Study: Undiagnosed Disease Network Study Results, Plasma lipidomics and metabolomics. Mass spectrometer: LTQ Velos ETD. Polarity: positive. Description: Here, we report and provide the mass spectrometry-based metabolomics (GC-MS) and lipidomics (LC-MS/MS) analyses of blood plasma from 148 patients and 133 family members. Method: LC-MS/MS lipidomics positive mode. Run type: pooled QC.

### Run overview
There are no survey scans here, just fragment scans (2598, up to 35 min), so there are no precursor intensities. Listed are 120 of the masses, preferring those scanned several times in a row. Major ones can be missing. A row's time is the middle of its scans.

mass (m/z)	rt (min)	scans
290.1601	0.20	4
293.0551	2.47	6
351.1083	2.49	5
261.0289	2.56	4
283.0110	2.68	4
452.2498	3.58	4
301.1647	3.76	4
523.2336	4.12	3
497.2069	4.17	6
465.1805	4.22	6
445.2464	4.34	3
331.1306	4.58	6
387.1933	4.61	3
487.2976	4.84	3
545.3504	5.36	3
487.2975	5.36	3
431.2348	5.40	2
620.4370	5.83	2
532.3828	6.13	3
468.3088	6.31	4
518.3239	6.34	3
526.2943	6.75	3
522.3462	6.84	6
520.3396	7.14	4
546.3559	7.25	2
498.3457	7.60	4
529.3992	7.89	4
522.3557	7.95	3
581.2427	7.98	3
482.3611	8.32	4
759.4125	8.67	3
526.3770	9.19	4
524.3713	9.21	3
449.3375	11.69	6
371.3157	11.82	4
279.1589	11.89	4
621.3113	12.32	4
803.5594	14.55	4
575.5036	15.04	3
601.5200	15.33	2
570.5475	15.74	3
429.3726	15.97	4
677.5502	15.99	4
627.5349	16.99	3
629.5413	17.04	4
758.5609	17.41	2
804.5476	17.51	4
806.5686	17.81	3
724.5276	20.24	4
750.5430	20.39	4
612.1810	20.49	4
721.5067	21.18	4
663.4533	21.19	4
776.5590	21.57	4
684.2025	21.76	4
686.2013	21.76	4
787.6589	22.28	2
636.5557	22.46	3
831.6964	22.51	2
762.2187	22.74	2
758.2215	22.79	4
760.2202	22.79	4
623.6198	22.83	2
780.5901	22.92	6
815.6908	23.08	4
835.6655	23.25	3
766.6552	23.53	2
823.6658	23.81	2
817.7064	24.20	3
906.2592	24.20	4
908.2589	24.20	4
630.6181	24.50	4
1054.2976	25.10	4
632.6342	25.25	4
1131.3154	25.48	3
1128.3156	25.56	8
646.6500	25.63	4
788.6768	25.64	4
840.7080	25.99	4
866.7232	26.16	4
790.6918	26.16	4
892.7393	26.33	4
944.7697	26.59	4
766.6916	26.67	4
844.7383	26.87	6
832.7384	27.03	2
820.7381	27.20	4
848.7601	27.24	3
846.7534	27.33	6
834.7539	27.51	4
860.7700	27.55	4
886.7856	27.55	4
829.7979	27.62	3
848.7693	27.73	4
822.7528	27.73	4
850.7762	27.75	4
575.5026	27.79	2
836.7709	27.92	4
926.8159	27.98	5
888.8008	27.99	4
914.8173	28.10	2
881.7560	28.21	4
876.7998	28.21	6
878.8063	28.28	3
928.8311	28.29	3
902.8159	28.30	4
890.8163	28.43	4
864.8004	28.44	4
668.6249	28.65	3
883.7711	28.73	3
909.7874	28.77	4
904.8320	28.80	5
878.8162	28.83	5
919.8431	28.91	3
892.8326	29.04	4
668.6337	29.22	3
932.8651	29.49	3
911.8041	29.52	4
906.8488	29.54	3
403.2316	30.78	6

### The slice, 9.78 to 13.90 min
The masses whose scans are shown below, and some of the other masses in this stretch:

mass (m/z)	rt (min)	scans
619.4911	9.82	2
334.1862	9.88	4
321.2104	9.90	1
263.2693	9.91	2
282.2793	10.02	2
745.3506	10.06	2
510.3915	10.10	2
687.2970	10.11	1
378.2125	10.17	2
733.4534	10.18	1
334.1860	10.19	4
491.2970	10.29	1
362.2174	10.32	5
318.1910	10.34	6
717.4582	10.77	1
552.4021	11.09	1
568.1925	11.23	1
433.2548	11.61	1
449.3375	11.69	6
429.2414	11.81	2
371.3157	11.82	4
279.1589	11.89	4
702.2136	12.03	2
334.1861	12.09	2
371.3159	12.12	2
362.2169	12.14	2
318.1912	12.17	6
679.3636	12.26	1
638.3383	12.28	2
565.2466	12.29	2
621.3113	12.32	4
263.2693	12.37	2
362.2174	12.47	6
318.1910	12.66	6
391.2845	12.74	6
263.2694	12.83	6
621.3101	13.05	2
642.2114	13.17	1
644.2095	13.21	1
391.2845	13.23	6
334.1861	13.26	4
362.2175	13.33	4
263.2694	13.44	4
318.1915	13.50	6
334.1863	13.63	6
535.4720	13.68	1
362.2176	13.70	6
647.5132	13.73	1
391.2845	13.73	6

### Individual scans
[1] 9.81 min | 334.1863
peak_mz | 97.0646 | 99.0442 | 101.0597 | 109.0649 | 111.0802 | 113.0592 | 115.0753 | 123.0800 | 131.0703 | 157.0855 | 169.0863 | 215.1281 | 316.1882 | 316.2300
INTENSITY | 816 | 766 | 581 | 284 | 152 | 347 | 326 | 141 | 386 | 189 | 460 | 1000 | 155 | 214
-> Ion C15H28NO7+, likely [M+NH4]+ of C15H24O7; structure open. This scan alone may not settle the call.
Assigned peaks: 97.0646 C6H9O+; 99.0442 C5H7O2+; 101.0597 C5H9O2+; 109.0649 C7H9O+; 111.0802 C7H11O+; 113.0592 C6H9O2+; 115.0753 C6H11O2+; 123.0800 C8H11O+; 131.0703 C6H11O3+; 157.0855 C8H13O3+; 169.0863 C9H13O3+; 215.1281 C11H19O4+

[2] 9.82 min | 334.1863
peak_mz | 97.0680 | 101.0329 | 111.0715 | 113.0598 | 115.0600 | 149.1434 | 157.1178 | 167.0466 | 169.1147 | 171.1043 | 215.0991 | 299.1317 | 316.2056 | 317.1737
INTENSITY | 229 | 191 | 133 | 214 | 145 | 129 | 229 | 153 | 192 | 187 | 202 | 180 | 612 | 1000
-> The ion is C15H28NO7+. This scan alone may not settle the call.

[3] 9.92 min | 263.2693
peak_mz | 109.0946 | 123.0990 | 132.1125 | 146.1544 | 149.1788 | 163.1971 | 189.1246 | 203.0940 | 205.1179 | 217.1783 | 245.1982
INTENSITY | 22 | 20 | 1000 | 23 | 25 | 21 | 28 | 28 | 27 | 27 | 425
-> Tentative composition C14H35N2O2+. This scan alone may not settle the call. Some main peaks are unassigned, so the spectrum may be mixed.

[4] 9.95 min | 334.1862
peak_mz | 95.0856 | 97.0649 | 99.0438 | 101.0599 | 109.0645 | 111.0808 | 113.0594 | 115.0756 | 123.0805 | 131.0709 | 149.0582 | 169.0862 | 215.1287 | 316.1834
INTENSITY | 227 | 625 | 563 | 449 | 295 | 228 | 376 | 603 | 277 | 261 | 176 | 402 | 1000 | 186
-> Ion C15H28NO7+, likely [M+NH4]+ of C15H24O7; structure open. This scan alone may not settle the call.
Assigned peaks: 95.0856 C7H11+; 97.0649 C6H9O+; 99.0438 C5H7O2+; 101.0599 C5H9O2+; 109.0645 C7H9O+; 111.0808 C7H11O+; 113.0594 C6H9O2+; 115.0756 C6H11O2+; 123.0805 C8H11O+; 131.0709 C6H11O3+; 169.0862 C9H13O3+; 215.1287 C11H19O4+

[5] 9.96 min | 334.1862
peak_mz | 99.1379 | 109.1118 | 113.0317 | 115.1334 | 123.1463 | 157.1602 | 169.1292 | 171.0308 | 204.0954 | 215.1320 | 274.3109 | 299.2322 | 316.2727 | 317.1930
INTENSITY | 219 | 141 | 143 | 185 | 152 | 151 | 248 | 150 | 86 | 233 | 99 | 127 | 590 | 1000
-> The ion is C15H28NO7+. This scan alone may not settle the call.

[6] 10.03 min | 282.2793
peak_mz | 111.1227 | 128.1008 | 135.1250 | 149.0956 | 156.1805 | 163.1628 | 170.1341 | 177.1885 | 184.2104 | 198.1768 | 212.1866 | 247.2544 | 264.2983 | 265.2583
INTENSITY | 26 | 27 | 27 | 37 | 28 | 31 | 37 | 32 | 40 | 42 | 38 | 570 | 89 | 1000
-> Tentative composition C18H36NO+. Some main peaks are unassigned, so the spectrum may be mixed.

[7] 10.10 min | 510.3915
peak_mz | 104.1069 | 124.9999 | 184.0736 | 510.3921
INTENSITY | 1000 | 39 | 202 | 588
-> Probably LPC O-18:0, C26H56NO6P, as [M+H]+.
Assigned peaks: 104.1069 C5H14NO+; 184.0736 C5H15NO4P+; 510.3921 C26H57NO6P+ precursor

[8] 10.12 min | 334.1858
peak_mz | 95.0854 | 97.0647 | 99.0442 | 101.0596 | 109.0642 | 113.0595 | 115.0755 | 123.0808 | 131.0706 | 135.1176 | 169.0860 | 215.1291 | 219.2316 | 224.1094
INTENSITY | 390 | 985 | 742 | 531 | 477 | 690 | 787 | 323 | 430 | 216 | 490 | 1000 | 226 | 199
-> Ion C15H28NO7+, likely [M+NH4]+ of C15H24O7; structure open. This scan alone may not settle the call.
Assigned peaks: 95.0854 C7H11+; 97.0647 C6H9O+; 99.0442 C5H7O2+; 101.0596 C5H9O2+; 109.0642 C7H9O+; 113.0595 C6H9O2+; 115.0755 C6H11O2+; 123.0808 C8H11O+; 131.0706 C6H11O3+; 135.1176 C10H15+; 169.0860 C9H13O3+

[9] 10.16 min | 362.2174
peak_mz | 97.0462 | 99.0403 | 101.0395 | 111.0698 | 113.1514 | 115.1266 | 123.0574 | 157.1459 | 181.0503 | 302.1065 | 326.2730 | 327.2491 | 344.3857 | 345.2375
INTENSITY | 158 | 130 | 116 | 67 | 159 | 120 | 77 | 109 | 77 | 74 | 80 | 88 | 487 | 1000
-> The ion is C17H32NO7+. This scan alone may not settle the call.

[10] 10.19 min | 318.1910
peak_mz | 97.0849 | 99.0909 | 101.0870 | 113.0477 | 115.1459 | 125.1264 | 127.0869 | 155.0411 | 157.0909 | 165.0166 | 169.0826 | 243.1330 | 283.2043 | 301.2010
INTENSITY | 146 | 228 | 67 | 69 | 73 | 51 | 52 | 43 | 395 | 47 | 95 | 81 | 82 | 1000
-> The ion is C15H28NO6+. This scan alone may not settle the call. Some main peaks are unassigned, so the spectrum may be mixed.

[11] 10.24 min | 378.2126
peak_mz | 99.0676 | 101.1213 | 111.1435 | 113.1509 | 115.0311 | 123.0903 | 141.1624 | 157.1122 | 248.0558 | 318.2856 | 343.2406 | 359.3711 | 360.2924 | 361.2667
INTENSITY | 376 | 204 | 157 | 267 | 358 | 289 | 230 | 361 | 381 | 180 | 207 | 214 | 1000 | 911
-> No confident match or formula.

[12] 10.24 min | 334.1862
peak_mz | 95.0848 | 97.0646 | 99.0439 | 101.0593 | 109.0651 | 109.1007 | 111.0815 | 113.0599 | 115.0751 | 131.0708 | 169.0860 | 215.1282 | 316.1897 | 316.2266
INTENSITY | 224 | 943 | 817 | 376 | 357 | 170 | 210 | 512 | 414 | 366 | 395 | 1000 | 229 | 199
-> Ion C15H28NO7+, likely [M+NH4]+ of C15H24O7; structure open. This scan alone may not settle the call.
Assigned peaks: 95.0848 C7H11+; 97.0646 C6H9O+; 99.0439 C5H7O2+; 101.0593 C5H9O2+; 109.0651 C7H9O+; 109.1007 C8H13+; 111.0815 C7H11O+; 113.0599 C6H9O2+; 115.0751 C6H11O2+; 131.0708 C6H11O3+; 169.0860 C9H13O3+; 215.1282 C11H19O4+

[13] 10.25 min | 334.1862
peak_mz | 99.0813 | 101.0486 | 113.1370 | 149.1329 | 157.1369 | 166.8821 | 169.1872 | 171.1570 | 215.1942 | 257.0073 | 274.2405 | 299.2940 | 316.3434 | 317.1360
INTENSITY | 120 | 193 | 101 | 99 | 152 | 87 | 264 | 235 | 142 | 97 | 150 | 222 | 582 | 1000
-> The ion is C15H28NO7+. This scan alone may not settle the call.

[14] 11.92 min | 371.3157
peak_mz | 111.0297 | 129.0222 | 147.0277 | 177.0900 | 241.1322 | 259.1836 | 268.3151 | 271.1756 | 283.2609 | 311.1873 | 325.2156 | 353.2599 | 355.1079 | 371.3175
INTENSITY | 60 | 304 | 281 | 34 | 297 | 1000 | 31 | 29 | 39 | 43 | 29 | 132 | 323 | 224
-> Tentative composition C22H43O4+. This scan alone may not settle the call. Some main peaks are unassigned, so the spectrum may be mixed.

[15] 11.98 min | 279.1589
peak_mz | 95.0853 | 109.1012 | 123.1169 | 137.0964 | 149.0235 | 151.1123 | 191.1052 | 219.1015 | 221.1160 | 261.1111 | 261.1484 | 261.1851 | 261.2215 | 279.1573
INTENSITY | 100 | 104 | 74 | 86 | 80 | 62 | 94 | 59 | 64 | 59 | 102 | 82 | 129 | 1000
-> The ion is C16H23O4+. This scan alone may not settle the call.
Chance of each structure for C16H22O4 [M+H]+: Dibutyl phthalate, CCCCOC(=O)c1ccccc1C(=O)OCCCC (0.18); Octyl hydrogen phthalate, CCCCCCCCOC(=O)c1ccccc1C(=O)O (0.03); MEHP, CCCCC(CC)COC(=O)c1ccccc1C(=O)O (0.03); other (0.76)
Assigned peaks: 95.0853 C7H11+; 109.1012 C8H13+; 123.1169 C9H15+; 137.0964 C9H13O+; 149.0235 C8H5O3+; 151.1123 C10H15O+; 219.1015 C13H15O3+; 261.1484 C16H21O3+; 279.1573 C16H23O4+ precursor

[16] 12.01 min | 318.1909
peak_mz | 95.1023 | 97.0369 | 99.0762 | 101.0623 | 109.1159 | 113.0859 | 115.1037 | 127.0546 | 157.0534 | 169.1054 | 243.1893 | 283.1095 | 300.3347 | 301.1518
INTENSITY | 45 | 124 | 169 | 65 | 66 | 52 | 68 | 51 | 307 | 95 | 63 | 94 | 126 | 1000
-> The ion is C15H28NO6+. This scan alone may not settle the call.

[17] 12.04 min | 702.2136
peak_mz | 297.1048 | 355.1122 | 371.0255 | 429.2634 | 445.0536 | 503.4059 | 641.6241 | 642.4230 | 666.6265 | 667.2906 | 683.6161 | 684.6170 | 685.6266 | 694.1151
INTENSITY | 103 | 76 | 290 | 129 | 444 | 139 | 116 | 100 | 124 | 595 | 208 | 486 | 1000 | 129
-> Reads as siloxane background ion. This scan alone may not settle the call.

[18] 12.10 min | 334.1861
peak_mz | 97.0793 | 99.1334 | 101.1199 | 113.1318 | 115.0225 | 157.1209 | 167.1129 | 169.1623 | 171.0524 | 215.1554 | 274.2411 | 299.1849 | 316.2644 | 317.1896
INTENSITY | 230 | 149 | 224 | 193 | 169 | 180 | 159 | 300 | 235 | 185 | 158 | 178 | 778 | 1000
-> The ion is C15H28NO7+. This scan alone may not settle the call.

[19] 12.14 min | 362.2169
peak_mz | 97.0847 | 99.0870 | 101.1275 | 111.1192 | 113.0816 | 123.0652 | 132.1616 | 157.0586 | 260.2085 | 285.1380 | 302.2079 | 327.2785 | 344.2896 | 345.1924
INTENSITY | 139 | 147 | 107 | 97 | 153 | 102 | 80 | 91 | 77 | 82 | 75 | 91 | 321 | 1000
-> Ion C17H32NO7+, likely [M+NH4]+ of C17H28O7; structure open. This scan alone may not settle the call.
Assigned peaks: 123.0652 C4H11O4+; 345.1924 C17H29O7+

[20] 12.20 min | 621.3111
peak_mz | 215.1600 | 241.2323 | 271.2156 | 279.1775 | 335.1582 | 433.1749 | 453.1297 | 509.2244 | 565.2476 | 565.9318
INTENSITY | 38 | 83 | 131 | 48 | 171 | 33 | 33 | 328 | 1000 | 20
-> Ion C33H51O7P2+, likely [M+H]+ of C33H50O7P2; structure open. This scan alone may not settle the call.
Chance of each structure for C33H50O7P2 [M+H]+: CC(C)(C)c1ccc(OP2OCC3(CO2)COP(=O)(Oc2ccc(C(C)(C)C)cc2C(C)(C)C)OC3)c(C(C)(C)C)c1 (0.29); CC(C)(C)c1ccc(OP2(=O)OCC3(CO2)COP(=O)(c2ccc(C(C)(C)C)cc2C(C)(C)C)OC3)c(C(C)(C)C)c1 (in silico) (0.03); other (0.68)
Assigned peaks: 565.2476 C29H43O7P2+

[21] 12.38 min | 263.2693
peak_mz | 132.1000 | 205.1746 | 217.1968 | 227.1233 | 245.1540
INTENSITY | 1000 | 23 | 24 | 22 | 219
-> Tentative composition C14H35N2O2+. This scan alone may not settle the call. Some main peaks are unassigned, so the spectrum may be mixed.

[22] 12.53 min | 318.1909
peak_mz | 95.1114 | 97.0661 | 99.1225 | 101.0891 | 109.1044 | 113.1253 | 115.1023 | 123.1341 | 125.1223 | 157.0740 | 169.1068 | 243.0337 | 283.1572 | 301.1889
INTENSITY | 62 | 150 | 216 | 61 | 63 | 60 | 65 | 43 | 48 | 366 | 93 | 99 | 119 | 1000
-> The ion is C15H28NO6+. This scan alone may not settle the call.

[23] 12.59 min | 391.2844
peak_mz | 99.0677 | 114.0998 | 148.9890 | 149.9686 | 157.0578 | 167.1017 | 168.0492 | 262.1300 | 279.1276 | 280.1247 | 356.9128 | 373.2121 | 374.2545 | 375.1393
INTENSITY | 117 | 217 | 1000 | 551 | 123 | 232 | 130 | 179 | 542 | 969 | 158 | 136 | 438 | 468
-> Tentative composition C24H39O4+. This scan alone may not settle the call. Some main peaks are unassigned, so the spectrum may be mixed.

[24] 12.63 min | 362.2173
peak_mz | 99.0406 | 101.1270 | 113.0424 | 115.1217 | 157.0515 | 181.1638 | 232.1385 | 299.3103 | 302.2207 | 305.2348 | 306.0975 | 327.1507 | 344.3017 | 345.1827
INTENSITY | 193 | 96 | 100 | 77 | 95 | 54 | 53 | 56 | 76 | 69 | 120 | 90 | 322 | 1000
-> The ion is C17H32NO7+. This scan alone may not settle the call.

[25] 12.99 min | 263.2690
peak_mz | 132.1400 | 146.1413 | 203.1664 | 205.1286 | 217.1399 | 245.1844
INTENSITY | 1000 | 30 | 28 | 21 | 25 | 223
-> Tentative composition C14H35N2O2+. This scan alone may not settle the call. Some main peaks are unassigned, so the spectrum may be mixed.

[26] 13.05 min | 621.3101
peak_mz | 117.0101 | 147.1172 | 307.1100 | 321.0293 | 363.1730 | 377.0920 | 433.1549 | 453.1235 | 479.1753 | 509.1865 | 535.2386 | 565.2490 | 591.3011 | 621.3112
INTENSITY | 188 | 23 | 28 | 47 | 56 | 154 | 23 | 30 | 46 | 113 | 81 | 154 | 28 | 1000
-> Ion C33H51O7P2+, likely [M+H]+ of C33H50O7P2; structure open. This scan alone may not settle the call.
Chance of each structure for C33H50O7P2 [M+H]+: CC(C)(C)c1ccc(OP2OCC3(CO2)COP(=O)(Oc2ccc(C(C)(C)C)cc2C(C)(C)C)OC3)c(C(C)(C)C)c1 (0.29); CC(C)(C)c1ccc(OP2(=O)OCC3(CO2)COP(=O)(c2ccc(C(C)(C)C)cc2C(C)(C)C)OC3)c(C(C)(C)C)c1 (in silico) (0.03); other (0.68)
Assigned peaks: 147.1172 C11H15+; 307.1100 C16H20O4P+; 321.0293 C11H15O7P2+; 363.1730 C20H28O4P+; 377.0920 C15H23O7P2+; 433.1549 C19H31O7P2+; 453.1235 C21H27O7P2+; 479.1753 C24H33O6P2+; 509.1865 C25H35O7P2+; 535.2386 C28H41O6P2+; 565.2490 C29H43O7P2+; 591.3011 C32H49O6P2+; 621.3112 C33H51O7P2+ precursor

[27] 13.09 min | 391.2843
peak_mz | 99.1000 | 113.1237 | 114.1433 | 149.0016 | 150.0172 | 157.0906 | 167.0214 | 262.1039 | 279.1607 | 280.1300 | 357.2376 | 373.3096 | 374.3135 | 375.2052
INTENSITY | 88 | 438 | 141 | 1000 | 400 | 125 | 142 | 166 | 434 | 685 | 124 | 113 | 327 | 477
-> The ion is C24H39O4+. This scan alone may not settle the call. Some main peaks are unassigned, so the spectrum may be mixed.

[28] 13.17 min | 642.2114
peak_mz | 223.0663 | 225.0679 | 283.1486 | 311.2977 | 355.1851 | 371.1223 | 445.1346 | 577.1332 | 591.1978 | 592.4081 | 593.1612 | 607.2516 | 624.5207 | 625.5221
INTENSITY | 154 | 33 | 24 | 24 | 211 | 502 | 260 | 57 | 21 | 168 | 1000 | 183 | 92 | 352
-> Reads as siloxane background ion. This scan alone may not settle the call.

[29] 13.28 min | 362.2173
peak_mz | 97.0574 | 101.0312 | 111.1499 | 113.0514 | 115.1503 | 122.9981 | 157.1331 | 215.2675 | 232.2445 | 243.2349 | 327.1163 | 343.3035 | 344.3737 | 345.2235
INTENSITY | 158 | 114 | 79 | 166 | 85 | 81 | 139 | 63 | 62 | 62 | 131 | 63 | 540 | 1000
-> The ion is C17H32NO7+. This scan alone may not settle the call.

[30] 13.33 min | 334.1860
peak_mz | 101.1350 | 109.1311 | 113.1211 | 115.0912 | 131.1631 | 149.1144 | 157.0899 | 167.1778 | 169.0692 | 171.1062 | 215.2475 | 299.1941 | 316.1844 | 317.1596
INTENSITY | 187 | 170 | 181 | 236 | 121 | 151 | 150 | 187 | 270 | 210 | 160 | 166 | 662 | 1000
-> Precursor loses NH3 to 317.1596.

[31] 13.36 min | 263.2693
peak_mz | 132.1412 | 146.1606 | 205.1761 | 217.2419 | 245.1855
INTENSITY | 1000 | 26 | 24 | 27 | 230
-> Tentative composition C14H35N2O2+. This scan alone may not settle the call. Some main peaks are unassigned, so the spectrum may be mixed.

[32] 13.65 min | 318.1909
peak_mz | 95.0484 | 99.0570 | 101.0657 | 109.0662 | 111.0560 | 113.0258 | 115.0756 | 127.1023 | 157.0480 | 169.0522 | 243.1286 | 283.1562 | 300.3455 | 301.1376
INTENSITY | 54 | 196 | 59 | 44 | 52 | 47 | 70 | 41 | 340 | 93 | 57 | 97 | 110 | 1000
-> The ion is C15H28NO6+. This scan alone may not settle the call. Some main peaks are unassigned, so the spectrum may be mixed.

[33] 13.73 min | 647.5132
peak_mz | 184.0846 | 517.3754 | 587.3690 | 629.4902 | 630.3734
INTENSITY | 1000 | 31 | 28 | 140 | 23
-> Tentative composition C35H72N2O6P+. This scan alone may not settle the call.
Assigned peaks: 184.0846 C8H12N2O3+•

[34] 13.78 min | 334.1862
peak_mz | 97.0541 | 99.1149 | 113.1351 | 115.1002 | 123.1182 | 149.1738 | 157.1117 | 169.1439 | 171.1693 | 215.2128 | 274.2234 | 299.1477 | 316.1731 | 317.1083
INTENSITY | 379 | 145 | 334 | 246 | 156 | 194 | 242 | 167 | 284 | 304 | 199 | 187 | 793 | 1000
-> The ion is C15H28NO7+. This scan alone may not settle the call.

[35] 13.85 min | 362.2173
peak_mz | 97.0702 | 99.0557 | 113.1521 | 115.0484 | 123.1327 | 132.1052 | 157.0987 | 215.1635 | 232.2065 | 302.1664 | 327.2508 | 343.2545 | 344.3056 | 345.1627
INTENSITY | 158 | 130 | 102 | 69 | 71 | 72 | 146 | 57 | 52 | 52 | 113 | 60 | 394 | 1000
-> The ion is C17H32NO7+. This scan alone may not settle the call.

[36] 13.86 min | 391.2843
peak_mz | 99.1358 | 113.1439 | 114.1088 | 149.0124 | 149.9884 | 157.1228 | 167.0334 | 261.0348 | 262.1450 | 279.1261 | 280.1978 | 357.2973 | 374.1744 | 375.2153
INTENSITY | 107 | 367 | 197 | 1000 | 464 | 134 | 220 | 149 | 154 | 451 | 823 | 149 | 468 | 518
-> Tentative composition C24H39O4+. Some main peaks are unassigned, so the spectrum may be mixed.

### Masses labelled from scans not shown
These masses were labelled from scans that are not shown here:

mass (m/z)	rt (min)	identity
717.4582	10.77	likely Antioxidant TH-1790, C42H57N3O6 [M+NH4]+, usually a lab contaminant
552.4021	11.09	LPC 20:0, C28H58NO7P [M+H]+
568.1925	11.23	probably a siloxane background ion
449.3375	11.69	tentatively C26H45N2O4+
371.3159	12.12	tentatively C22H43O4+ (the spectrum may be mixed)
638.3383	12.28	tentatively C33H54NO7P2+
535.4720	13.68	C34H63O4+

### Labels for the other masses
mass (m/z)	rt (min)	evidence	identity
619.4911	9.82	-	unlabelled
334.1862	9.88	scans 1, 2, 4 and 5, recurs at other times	probably C15H24O7 [M+NH4]+ (perhaps background, or a peak's tail)
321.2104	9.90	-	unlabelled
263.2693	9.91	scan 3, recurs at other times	tentatively C14H35N2O2+ (the spectrum may be mixed) (perhaps background, or a peak's tail)
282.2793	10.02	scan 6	tentatively C18H36NO+ (the spectrum may be mixed)
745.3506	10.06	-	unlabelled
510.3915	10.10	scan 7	likely LPC O-18:0, C26H56NO6P [M+H]+
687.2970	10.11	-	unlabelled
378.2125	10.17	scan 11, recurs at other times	unlabelled (perhaps background, or a peak's tail)
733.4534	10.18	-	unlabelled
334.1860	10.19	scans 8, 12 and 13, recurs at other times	probably C15H24O7 [M+NH4]+ (perhaps background, or a peak's tail)
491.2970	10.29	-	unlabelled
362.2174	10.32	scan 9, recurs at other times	probably C17H32NO7+ (perhaps background, or a peak's tail)
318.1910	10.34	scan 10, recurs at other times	probably C15H28NO6+ (the spectrum may be mixed) (perhaps background, or a peak's tail)
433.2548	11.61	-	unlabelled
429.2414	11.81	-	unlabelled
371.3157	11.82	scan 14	tentatively C22H43O4+ (the spectrum may be mixed)
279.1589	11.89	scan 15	probably C16H23O4+
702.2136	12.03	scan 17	probably a siloxane background ion
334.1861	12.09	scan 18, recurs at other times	probably C15H28NO7+ (perhaps background, or a peak's tail)
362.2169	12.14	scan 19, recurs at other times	probably C17H28O7 [M+NH4]+ (perhaps background, or a peak's tail)
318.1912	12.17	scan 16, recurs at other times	probably C15H28NO6+ (perhaps background, or a peak's tail)
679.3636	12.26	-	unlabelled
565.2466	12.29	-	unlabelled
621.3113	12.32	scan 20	probably C33H50O7P2 [M+H]+
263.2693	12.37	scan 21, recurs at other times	tentatively C14H35N2O2+ (the spectrum may be mixed) (perhaps background, or a peak's tail)
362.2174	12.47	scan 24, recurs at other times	probably C17H32NO7+ (perhaps background, or a peak's tail)
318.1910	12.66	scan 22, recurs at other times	probably C15H28NO6+ (perhaps background, or a peak's tail)
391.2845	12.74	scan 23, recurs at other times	tentatively C24H39O4+ (the spectrum may be mixed) (perhaps background, or a peak's tail)
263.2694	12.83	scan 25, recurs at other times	tentatively C14H35N2O2+ (the spectrum may be mixed) (perhaps background, or a peak's tail)
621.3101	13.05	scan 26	probably C33H50O7P2 [M+H]+
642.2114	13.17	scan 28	probably a siloxane background ion
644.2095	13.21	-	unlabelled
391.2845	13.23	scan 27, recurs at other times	probably C24H39O4+ (the spectrum may be mixed) (perhaps background, or a peak's tail)
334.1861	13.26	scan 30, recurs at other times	unlabelled (perhaps background, or a peak's tail)
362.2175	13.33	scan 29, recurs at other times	probably C17H32NO7+ (perhaps background, or a peak's tail)
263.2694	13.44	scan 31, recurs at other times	tentatively C14H35N2O2+ (the spectrum may be mixed) (perhaps background, or a peak's tail)
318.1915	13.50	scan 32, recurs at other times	probably C15H28NO6+ (the spectrum may be mixed) (perhaps background, or a peak's tail)
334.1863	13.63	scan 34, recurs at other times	probably C15H28NO7+ (perhaps background, or a peak's tail)
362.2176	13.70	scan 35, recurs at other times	probably C17H32NO7+ (perhaps background, or a peak's tail)
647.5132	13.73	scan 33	tentatively C35H72N2O6P+
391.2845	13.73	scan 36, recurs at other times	tentatively C24H39O4+ (the spectrum may be mixed) (perhaps background, or a peak's tail)